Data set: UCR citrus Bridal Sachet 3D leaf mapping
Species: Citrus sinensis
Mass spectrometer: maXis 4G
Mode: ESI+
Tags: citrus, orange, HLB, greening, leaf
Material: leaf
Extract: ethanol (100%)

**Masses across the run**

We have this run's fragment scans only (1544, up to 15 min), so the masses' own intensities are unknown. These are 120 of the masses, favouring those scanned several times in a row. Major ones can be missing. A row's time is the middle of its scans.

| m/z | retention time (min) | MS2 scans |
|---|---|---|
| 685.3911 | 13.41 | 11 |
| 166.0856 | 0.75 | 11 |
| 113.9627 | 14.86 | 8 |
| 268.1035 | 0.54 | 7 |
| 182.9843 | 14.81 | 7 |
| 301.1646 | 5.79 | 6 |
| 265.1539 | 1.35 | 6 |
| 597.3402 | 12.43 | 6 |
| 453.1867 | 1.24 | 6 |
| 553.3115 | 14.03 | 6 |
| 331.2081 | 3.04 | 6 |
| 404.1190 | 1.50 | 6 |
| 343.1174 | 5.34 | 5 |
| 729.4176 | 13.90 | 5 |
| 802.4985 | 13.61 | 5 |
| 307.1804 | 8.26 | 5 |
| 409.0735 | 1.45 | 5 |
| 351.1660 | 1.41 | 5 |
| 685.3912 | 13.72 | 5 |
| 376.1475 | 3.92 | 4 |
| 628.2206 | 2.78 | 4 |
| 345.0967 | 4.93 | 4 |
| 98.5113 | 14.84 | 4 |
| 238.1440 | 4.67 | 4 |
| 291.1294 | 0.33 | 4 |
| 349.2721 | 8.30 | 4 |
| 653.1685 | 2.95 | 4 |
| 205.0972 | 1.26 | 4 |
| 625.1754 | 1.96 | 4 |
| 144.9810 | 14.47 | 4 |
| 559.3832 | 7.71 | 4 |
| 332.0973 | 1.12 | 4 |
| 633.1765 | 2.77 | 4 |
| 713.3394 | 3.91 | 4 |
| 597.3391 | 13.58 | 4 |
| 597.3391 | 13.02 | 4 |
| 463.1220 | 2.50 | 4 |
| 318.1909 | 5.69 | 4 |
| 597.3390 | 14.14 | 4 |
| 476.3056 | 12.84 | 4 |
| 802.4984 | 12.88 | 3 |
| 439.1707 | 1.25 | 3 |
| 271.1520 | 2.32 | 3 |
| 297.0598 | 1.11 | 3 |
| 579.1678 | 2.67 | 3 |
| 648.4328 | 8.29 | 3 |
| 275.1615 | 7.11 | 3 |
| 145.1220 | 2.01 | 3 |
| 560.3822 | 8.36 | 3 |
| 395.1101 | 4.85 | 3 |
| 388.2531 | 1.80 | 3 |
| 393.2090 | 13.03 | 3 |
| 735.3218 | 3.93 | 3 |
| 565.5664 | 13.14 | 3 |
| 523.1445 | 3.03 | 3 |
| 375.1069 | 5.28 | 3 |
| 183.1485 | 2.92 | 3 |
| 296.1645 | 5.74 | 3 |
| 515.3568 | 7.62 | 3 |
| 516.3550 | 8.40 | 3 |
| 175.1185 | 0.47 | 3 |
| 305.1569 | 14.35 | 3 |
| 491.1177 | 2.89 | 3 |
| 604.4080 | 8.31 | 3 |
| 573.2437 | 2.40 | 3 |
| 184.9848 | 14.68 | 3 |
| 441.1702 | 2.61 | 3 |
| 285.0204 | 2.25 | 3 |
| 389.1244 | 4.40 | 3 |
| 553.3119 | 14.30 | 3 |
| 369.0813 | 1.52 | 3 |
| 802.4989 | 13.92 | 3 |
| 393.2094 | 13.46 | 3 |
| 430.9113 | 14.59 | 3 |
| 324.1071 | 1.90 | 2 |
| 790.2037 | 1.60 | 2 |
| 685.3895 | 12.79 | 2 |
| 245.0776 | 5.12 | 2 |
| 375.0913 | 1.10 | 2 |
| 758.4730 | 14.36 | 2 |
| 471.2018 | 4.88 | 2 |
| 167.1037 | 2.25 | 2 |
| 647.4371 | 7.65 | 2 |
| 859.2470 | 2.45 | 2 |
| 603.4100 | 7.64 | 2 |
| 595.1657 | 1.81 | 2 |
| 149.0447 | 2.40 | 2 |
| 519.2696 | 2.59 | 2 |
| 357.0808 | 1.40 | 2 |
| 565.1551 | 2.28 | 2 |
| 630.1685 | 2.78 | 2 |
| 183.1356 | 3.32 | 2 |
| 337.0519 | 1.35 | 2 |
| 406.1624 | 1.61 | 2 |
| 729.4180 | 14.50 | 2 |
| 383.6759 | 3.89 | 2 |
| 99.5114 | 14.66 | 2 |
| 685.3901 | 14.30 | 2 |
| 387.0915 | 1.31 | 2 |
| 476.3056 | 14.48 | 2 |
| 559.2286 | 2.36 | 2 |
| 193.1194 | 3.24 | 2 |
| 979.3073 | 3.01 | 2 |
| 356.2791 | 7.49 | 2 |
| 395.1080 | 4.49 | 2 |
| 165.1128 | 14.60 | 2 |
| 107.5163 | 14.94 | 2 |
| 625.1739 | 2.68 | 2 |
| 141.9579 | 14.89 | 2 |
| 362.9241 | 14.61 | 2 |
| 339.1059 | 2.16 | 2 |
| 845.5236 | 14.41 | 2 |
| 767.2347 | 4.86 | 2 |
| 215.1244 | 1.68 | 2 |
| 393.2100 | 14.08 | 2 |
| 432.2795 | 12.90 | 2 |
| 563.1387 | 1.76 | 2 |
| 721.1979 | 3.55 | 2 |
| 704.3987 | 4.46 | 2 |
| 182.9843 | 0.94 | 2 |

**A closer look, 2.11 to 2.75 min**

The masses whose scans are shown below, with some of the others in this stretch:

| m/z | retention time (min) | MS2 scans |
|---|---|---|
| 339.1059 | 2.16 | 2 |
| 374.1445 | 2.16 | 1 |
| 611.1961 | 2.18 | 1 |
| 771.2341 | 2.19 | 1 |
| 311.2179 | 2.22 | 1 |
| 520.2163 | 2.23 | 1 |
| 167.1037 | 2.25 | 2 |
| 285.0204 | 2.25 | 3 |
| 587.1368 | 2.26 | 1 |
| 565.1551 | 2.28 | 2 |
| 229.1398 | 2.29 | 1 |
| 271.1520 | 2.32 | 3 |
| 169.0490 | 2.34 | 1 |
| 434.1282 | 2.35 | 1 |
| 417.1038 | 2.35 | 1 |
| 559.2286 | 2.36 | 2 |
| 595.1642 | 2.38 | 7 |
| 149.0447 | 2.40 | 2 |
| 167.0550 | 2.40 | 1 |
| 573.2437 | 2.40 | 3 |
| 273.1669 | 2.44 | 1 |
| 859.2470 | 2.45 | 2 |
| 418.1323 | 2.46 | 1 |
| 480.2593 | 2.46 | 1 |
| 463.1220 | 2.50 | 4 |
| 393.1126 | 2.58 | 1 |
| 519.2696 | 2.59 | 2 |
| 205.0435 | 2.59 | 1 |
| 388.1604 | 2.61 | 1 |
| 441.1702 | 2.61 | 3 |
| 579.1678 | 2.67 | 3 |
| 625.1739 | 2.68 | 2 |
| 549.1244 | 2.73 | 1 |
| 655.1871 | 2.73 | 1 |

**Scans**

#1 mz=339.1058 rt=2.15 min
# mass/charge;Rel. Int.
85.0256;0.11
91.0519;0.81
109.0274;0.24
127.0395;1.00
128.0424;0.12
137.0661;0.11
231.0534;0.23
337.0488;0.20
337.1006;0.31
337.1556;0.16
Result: Ion formula probably C16H19O8+. This scan alone may not settle the call. Much of the strong signal is not assigned to this ion.

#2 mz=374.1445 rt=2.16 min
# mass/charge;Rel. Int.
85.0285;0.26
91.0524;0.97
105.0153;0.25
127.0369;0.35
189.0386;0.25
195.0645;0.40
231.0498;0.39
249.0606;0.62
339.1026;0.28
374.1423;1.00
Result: Ion formula probably C16H24NO9+. (p = 0.58).
Possible structures for C16H20O9 [M+NH4]+ (probability): O=C(O)CC(=O)OCC1OC(OCc2ccccc2)C(O)C(O)C1O 0.20 | not listed 0.80
Peak formulas, by exact mass: 85.0285 C4H5O2+ | 91.0524 C7H7+ | 189.0386 C7H9O6+ | 195.0645 C10H11O4+ | 231.0498 C9H11O7+ | 249.0606 C9H13O8+ | 374.1423 precursor

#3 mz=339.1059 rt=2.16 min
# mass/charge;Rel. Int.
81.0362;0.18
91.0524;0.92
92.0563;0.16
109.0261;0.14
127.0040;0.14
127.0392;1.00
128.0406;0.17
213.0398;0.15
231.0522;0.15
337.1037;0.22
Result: Ion formula probably C16H19O8+. This scan alone may not settle the call. (p = 0.82).
Peak formulas, by exact mass: 91.0524 C7H7+ | 127.0392 C6H7O3+ | 213.0398 C9H9O6+

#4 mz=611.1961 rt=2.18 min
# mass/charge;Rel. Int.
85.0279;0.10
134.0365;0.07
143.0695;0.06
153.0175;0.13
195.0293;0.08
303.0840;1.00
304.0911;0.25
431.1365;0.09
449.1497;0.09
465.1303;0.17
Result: Tentatively Hesperidin, COc1ccc(C2CC(=O)c3c(O)cc(OC4OC(COC5OC(C)C(O)C(O)C5O)C(O)C(O)C4O)cc3O2)cc1O or a related isomer (C28H34O15, [M+H]+). (p = 0.58).
Peak formulas, by exact mass: 85.0279 C4H5O2+ | 143.0695 C7H11O3+ | 153.0175 C7H5O4+ | 195.0293 C9H7O5+ | 303.0840 C16H15O6+ | 431.1365 C15H27O14+

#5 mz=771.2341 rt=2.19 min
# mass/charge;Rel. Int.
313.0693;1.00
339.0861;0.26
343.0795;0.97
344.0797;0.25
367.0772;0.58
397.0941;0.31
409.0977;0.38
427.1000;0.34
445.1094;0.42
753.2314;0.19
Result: Tentatively 7-O-[alpha-rhamnosyl-(1->2)-glucosyl]isoscoparin, COc1cc(-c2cc(=O)c3c(O)c(C4OC(CO)C(O)C(O)C4O)c(OC4OC(CO)C(O)C(O)C4OC4OC(C)C(O)C(O)C4O)cc3o2)ccc1O or a related isomer (C34H42O20, [M+H]+). (p = 0.52).
Peak formulas, by exact mass: 313.0693 C17H13O6+ | 339.0861 C19H15O6+ | 343.0795 C18H15O7+ | 427.1000 C22H19O9+ | 445.1094 C22H21O10+

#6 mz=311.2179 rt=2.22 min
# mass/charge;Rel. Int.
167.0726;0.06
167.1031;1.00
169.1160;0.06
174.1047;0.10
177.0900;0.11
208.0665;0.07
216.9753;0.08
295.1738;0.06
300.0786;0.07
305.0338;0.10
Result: Ion formula probably C16H32NaO4+. This scan alone may not settle the call. (p = 0.83).
Peak formulas, by exact mass: 167.1031 C8H16NaO2+

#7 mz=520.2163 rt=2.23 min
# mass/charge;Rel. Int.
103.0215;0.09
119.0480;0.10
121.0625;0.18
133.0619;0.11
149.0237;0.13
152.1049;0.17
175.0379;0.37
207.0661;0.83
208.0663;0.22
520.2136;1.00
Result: C26H34NO10+; most likely C26H33NO10 as [M+H]+. No structure assigned. This scan alone may not settle the call. (p = 0.92).
Possible structures for C26H33NO10 [M+H]+ (probability): CNCCc1ccc(OC2OC(COC(=O)C=Cc3cc(OC)c(O)c(OC)c3)C(O)C(O)C2O)cc1 (in silico) 0.19 | not listed 0.81
Peak formulas, by exact mass: 119.0480 C8H7O+ | 149.0237 C8H5O3+ | 152.1049 C9H14NO+ | 175.0379 C10H7O3+ | 207.0661 C11H11O4+ | 520.2136 precursor

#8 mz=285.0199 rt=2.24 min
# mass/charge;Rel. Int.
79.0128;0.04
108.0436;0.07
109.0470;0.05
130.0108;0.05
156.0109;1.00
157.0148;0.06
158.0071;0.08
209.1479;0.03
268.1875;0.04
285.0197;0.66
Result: [M+H]+ of C10H9ClN4O2S; best candidate, uncertain: Sulfachloropyridazine, Nc1ccc(S(=O)(=O)Nc2ccc(Cl)nn2)cc1. This scan alone may not settle the call. (p = 0.54).
Possible structures for C10H9ClN4O2S [M+H]+ (probability): Sulfachloropyridazine, Nc1ccc(S(=O)(=O)Nc2ccc(Cl)nn2)cc1 0.54 | Sulfaclozine, Nc1ccc(S(=O)(=O)Nc2cncc(Cl)n2)cc1 0.31 | sulfachlorpyrazine, Nc1ccc(S(=O)(=O)Nc2cnc(Cl)cn2)cc1 0.03 | not listed 0.12
Peak formulas, by exact mass: 108.0436 C6H6NO+ | 156.0109 C6H6NO2S+ | 285.0197 precursor

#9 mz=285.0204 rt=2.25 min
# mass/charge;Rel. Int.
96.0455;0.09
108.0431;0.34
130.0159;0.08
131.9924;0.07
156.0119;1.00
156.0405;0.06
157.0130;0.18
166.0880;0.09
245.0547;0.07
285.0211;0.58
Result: [M+H]+ of C10H9ClN4O2S, probably Sulfachloropyridazine, Nc1ccc(S(=O)(=O)Nc2ccc(Cl)nn2)cc1. (p = 0.79).
Possible structures for C10H9ClN4O2S [M+H]+ (probability): Sulfachloropyridazine, Nc1ccc(S(=O)(=O)Nc2ccc(Cl)nn2)cc1 0.79 | Sulfaclozine, Nc1ccc(S(=O)(=O)Nc2cncc(Cl)n2)cc1 0.05 | not listed 0.16
Peak formulas, by exact mass: 96.0455 C5H6NO+ | 108.0431 C6H6NO+ | 130.0159 C4H5ClN3+ from *Nc1ccc(Cl)nn1 | 156.0119 C6H6NO2S+ from *S(=O)(=O)c1ccc(N)cc1 | 285.0211 precursor

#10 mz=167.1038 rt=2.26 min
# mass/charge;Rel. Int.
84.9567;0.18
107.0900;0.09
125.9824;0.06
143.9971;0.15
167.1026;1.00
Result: Reads as siloxane background ion. This scan alone may not settle the call. (p = 0.93)

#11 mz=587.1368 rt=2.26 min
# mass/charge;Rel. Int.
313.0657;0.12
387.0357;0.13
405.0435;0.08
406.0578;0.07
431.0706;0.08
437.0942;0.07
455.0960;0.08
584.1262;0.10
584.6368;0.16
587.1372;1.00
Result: Ion formula probably C26H28NaO14+. This scan alone may not settle the call. (p = 0.81).
Peak formulas, by exact mass: 387.0357 C18H11O10+ | 431.0706 C24H15O8+ | 587.1372 precursor

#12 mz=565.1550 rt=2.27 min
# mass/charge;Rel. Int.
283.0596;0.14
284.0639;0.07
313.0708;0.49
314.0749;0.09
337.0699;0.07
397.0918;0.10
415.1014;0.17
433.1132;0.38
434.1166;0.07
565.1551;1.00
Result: C26H29O14+; most likely C26H28O14 as [M+H]+. No structure assigned. (p = 0.99).
Possible structures for C26H28O14 [M+H]+ (probability): Isovitexin 2''-O-arabinoside, O=c1cc(-c2ccc(O)cc2)oc2cc(O)c(C3OC(CO)C(O)C(O)C3OC3OCC(O)C(O)C3O)c(O)c12 0.10 | O=c1cc(-c2ccc(O)cc2)oc2c(C3OC(CO)C(O)C(O)C3OC3OCC(O)C(O)C3O)c(O)cc(O)c12 0.06 | O=c1cc(-c2ccc(O)cc2)oc2c(C3OC(CO)C(O)C(O)C3OC3OC(CO)C(O)C3O)c(O)cc(O)c12 0.04 | not listed 0.80
Peak formulas, by exact mass: 283.0596 C16H11O5+ | 313.0708 C17H13O6+ | 337.0699 C19H13O6+ | 397.0918 C21H17O8+ | 415.1014 C21H19O9+ | 433.1132 C21H21O10+ | 565.1551 precursor

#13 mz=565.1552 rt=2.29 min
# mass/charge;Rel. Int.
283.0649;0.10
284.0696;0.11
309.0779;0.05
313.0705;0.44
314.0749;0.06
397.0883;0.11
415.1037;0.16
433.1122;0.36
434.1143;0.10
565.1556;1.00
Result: C26H29O14+; most likely C26H28O14 as [M+H]+. No structure assigned. (p = 0.97). Likely class: Flavonoids.
Possible structures for C26H28O14 [M+H]+ (probability): Isovitexin 2''-O-arabinoside, O=c1cc(-c2ccc(O)cc2)oc2cc(O)c(C3OC(CO)C(O)C(O)C3OC3OCC(O)C(O)C3O)c(O)c12 0.10 | O=c1cc(-c2ccc(O)cc2)oc2c(C3OC(CO)C(O)C(O)C3OC3OCC(O)C(O)C3O)c(O)cc(O)c12 0.06 | O=c1cc(-c2ccc(O)cc2)oc2c(C3OC(CO)C(O)C(O)C3OC3OC(CO)C(O)C3O)c(O)cc(O)c12 0.04 | not listed 0.80
Peak formulas, by exact mass: 283.0649 C9H15O10+ | 309.0779 C11H17O10+ | 313.0705 C17H13O6+ | 397.0883 C21H17O8+ | 433.1122 C21H21O10+ | 565.1556 precursor

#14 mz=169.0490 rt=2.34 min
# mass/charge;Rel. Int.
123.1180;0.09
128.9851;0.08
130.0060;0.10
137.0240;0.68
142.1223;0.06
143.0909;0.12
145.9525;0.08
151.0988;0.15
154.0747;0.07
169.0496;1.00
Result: Ion formula probably C8H9O4+. May be an in-source fragment. (p = 0.75).
Peak formulas, by exact mass: 137.0240 C7H5O3+ (CH4O lost) | 169.0496 precursor

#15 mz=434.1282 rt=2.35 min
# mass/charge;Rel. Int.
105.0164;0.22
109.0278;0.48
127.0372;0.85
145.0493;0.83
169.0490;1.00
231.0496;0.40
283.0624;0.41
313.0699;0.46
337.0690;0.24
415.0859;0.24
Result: C17H24NO12+; most likely C17H20O12 as [M+NH4]+. No structure assigned. (p = 0.78).
Peak formulas, by exact mass: 105.0164 C3H5O4+ | 109.0278 C6H5O2+ | 127.0372 C6H7O3+ | 145.0493 C6H9O4+ | 169.0490 C8H9O4+ | 231.0496 C9H11O7+ | 283.0624 C9H15O10+

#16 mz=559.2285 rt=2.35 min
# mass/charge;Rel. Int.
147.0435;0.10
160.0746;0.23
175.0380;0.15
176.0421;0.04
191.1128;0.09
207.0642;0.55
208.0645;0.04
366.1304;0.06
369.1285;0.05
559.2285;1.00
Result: C28H35N2O10+; most likely C28H34N2O10 as [M+H]+. No structure assigned. (p = 0.78).
Possible structures for C28H34N2O10 [M+H]+ (probability): CNCCc1c[nH]c2ccc(OC3OC(COC(=O)C=Cc4cc(OC)c(O)c(OC)c4)C(O)C(O)C3O)cc12 (in silico) 0.16 | not listed 0.84
Peak formulas, by exact mass: 147.0435 C9H7O2+ | 160.0746 C10H10NO+ | 175.0380 C10H7O3+ | 207.0642 C11H11O4+ | 366.1304 C21H20NO5+ | 559.2285 precursor

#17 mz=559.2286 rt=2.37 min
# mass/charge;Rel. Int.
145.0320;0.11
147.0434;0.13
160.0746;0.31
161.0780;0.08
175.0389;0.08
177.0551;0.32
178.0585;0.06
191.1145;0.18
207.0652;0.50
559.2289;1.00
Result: C28H35N2O10+; most likely C28H34N2O10 as [M+H]+. No structure assigned. This scan alone may not settle the call. (p = 0.75).
Possible structures for C28H34N2O10 [M+H]+ (probability): CNCCc1c[nH]c2ccc(OC3OC(COC(=O)C=Cc4cc(OC)c(O)c(OC)c4)C(O)C(O)C3O)cc12 (in silico) 0.12 | not listed 0.88
Peak formulas, by exact mass: 147.0434 C9H7O2+ | 160.0746 C10H10NO+ | 175.0389 C10H7O3+ | 177.0551 C10H9O3+ | 207.0652 C11H11O4+

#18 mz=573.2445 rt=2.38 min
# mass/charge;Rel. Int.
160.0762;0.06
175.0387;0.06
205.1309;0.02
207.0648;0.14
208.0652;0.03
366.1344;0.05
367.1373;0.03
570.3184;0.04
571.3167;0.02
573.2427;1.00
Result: Ion formula probably C29H37N2O10+. This scan alone may not settle the call. (p = 0.73).
Peak formulas, by exact mass: 160.0762 C10H10NO+ | 175.0387 C10H7O3+ | 207.0648 C11H11O4+ | 366.1344 C21H20NO5+ | 367.1373 C18H23O8+ | 573.2427 precursor

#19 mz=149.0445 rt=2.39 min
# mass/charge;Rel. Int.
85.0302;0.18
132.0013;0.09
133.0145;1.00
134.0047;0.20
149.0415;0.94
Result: Ion formula probably C4H6N4NaO+. This scan alone may not settle the call. Much of the strong signal is not assigned to this ion.

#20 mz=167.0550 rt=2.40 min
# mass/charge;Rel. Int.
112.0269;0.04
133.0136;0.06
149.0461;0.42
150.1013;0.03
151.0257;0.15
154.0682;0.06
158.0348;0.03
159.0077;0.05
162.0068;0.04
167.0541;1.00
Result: Ion formula probably C5H11O6+. This scan alone may not settle the call.

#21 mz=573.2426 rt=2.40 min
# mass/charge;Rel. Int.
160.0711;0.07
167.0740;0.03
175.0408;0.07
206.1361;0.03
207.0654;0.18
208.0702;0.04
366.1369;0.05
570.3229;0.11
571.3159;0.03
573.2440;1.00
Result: Ion formula probably C29H37N2O10+. This scan alone may not settle the call. (p = 0.73).
Peak formulas, by exact mass: 206.1361 C9H20NO4+ | 207.0654 C11H11O4+ | 366.1369 C14H24NO10+ | 573.2440 precursor

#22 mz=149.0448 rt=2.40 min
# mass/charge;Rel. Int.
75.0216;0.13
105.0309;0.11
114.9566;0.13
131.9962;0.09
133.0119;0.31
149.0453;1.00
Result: The ion is C6H13S2+. This scan alone may not settle the call.

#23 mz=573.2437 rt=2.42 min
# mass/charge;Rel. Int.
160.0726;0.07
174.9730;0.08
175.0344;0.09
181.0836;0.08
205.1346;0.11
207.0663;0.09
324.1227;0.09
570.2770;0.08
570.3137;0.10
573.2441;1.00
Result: Ion formula probably C29H37N2O10+. This scan alone may not settle the call. (p = 0.73).
Peak formulas, by exact mass: 175.0344 C5H7N2O5+ | 181.0836 C10H13O3+ | 205.1346 C12H17N2O+ | 324.1227 C19H18NO4+ | 573.2441 precursor

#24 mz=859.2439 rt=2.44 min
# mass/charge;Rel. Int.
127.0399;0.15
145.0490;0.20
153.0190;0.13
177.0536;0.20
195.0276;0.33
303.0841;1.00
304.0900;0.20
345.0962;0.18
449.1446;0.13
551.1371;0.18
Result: Ion formula probably C37H47O23+. This scan alone may not settle the call. (p = 0.81).
Peak formulas, by exact mass: 127.0399 C6H7O3+ | 145.0490 C6H9O4+ | 153.0190 C7H5O4+ | 177.0536 C10H9O3+ | 195.0276 C9H7O5+ | 303.0841 C16H15O6+ | 345.0962 C18H17O7+ | 551.1371 C25H27O14+

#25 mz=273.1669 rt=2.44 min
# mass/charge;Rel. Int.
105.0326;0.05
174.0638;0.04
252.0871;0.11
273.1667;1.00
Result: The ion is C12H26NaO5+. This ion alone may not settle the call.

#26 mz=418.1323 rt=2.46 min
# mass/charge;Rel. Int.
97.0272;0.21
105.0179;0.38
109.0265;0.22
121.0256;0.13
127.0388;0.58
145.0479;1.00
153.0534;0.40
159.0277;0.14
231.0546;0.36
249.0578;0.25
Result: C17H24NO11+; most likely C17H20O11 as [M+NH4]+. No structure assigned. (p = 0.96).
Possible structures for C17H20O11 [M+NH4]+ (probability): COC(=O)c1ccccc1OC1OC(COC(=O)CC(=O)O)C(O)C(O)C1O (in silico) 0.11 | not listed 0.89
Peak formulas, by exact mass: 97.0272 C5H5O2+ | 105.0179 C3H5O4+ | 109.0265 C6H5O2+ | 127.0388 C6H7O3+ | 145.0479 C6H9O4+ | 153.0534 C8H9O3+ | 159.0277 C6H7O5+ | 249.0578 C9H13O8+

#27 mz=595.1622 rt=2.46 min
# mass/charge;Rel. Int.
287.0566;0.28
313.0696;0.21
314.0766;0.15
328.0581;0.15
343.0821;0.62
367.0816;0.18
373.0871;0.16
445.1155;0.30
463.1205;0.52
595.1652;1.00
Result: The ion is C27H31O15+. (p = 1.00).
Peak formulas, by exact mass: 287.0566 C15H11O6+ | 313.0696 C17H13O6+ | 343.0821 C18H15O7+ | 367.0816 C20H15O7+ | 373.0871 C19H17O8+ | 463.1205 C22H23O11+ | 595.1652 precursor

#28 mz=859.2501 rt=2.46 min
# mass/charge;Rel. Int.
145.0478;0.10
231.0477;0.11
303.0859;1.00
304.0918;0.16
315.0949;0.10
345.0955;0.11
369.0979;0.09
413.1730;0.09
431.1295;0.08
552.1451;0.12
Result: Ion formula probably C37H47O23+. This scan alone may not settle the call. (p = 0.81).
Peak formulas, by exact mass: 145.0478 C6H9O4+ | 231.0477 C9H11O7+ | 303.0859 C16H15O6+ | 345.0955 C18H17O7+ | 413.1730 C27H25O4+

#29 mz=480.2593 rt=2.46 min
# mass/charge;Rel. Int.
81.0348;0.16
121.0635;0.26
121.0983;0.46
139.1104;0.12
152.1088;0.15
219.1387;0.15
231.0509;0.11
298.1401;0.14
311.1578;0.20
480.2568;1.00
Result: The ion is C25H38NO8+. This scan alone may not settle the call.

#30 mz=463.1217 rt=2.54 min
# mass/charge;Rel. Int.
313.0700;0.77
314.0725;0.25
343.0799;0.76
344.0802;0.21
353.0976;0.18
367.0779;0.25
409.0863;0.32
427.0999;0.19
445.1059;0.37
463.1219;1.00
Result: The ion is C22H23O11+. (p = 1.00).
Peak formulas, by exact mass: 313.0700 C17H13O6+ | 343.0799 C18H15O7+ | 353.0976 C20H17O6+ | 367.0779 C20H15O7+ | 409.0863 C22H17O8+ (3 H2O lost) | 427.0999 C22H19O9+ (2 H2O lost) | 463.1219 precursor

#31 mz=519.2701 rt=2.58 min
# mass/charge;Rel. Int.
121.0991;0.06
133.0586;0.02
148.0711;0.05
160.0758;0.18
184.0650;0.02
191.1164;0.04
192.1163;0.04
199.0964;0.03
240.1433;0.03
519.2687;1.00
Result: C27H39N2O8+; most likely C27H38N2O8 as [M+H]+. No structure assigned. This scan alone may not settle the call. (p = 0.72).
Peak formulas, by exact mass: 160.0758 C10H10NO+ | 191.1164 C11H15N2O+ | 199.0964 C10H15O4+ | 240.1433 C9H22NO6+ | 519.2687 precursor

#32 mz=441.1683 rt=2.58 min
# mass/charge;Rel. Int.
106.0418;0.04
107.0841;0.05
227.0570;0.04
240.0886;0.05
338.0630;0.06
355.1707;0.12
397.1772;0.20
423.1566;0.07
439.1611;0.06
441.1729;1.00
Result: Ion formula probably C19H30NaO10+. This scan alone may not settle the call.

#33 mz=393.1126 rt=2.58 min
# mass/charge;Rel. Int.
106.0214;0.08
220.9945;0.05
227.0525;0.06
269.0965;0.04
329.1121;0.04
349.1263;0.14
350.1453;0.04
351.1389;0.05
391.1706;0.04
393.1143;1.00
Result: Ion formula probably C17H22NaO9+. This ion alone may not settle the call.

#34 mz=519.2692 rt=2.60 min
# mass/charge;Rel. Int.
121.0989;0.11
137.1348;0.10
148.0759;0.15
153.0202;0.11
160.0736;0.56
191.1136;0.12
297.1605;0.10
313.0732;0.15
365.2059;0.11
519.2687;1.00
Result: C27H39N2O8+; most likely C27H38N2O8 as [M+H]+. No structure assigned. This scan alone may not settle the call. (p = 0.72).
Peak formulas, by exact mass: 148.0759 C9H10NO+ | 160.0736 C10H10NO+ | 297.1605 C18H21N2O2+ | 365.2059 C19H29N2O5+ | 519.2687 precursor

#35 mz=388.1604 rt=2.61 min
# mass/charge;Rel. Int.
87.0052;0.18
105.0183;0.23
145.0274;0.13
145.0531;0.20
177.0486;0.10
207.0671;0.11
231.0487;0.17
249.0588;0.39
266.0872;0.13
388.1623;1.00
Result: The ion is C17H26NO9+. This scan alone may not settle the call. (p = 0.97).
Peak formulas, by exact mass: 105.0183 C3H5O4+ | 145.0274 C9H5O2+ | 231.0487 C9H11O7+ | 249.0588 C9H13O8+ | 266.0872 C9H16NO8+ | 388.1623 precursor

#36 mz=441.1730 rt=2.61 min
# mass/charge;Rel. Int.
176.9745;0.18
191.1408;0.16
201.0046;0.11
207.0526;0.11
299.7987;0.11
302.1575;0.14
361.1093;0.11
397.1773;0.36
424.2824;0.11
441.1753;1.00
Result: Ion formula probably C19H30NaO10+. This scan alone may not settle the call.

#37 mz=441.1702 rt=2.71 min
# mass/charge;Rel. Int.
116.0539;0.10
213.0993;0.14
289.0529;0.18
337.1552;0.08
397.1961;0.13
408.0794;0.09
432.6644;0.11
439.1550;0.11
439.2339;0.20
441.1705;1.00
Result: Ion formula probably C19H30NaO10+. This scan alone may not settle the call.

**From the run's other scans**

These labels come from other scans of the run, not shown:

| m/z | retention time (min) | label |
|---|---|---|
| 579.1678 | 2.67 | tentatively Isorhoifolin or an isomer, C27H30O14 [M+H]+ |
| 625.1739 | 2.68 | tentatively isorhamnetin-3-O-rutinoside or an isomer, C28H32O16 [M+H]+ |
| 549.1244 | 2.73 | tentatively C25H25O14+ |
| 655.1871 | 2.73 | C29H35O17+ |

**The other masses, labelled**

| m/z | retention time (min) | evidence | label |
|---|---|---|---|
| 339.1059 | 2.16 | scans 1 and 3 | tentatively C16H19O8+ (the spectrum may be mixed) |
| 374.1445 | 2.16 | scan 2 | tentatively C16H24NO9+ |
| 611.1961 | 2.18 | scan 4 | tentatively Hesperidin or an isomer, C28H34O15 [M+H]+ |
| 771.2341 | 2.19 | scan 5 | tentatively 7-O-[alpha-rhamnosyl-(1->2)-glucosyl]isoscoparin or an isomer, C34H42O20 [M+H]+ |
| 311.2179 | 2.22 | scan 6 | tentatively C16H32NaO4+ |
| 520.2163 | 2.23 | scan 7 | probably C26H33NO10 [M+H]+ |
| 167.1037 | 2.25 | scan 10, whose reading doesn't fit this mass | unassigned |
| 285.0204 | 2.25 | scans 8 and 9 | likely Sulfachloropyridazine, C10H9ClN4O2S [M+H]+, often an added standard |
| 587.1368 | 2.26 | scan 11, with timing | probably [M+Na]+ of the molecule that gives 565.1551 (C26H28O14) |
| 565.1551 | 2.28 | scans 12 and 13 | probably C26H28O14 [M+H]+ |
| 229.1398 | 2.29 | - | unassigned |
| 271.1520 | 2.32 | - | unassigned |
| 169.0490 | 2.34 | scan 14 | tentatively C8H9O4+ |
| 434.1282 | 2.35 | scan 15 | probably C17H20O12 [M+NH4]+ |
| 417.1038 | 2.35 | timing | probably [M+H]+ of the molecule that gives 434.1282 (C17H20O12) |
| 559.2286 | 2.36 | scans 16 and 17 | probably C28H34N2O10 [M+H]+ |
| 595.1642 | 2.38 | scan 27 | C27H31O15+ |
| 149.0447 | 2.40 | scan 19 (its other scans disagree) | tentatively C4H6N4NaO+ (the spectrum may be mixed) |
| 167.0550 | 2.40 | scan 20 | tentatively C5H11O6+ |
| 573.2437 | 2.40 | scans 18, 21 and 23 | tentatively C29H37N2O10+ |
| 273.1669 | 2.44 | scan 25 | probably C12H26NaO5+ |
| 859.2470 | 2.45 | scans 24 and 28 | tentatively C37H47O23+ |
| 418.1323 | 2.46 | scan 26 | probably C17H20O11 [M+NH4]+ |
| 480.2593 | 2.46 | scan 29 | probably C25H38NO8+ |
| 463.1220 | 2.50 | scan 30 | C22H23O11+ |
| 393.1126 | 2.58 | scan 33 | tentatively C17H22NaO9+ |
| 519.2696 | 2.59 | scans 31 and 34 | probably C27H38N2O8 [M+H]+ |
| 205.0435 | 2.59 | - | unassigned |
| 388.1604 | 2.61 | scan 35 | probably C17H26NO9+ |
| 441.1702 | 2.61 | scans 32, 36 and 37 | tentatively C19H30NaO10+ |

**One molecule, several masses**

- At 2.28 min, 2 masses probably come from one molecule, C26H28O14: 565.1551 [M+H]+ and 587.1368 [M+Na]+.
- At 2.35 min, 2 masses probably come from one molecule, C17H20O12: 434.1282 [M+NH4]+ and 417.1038 [M+H]+.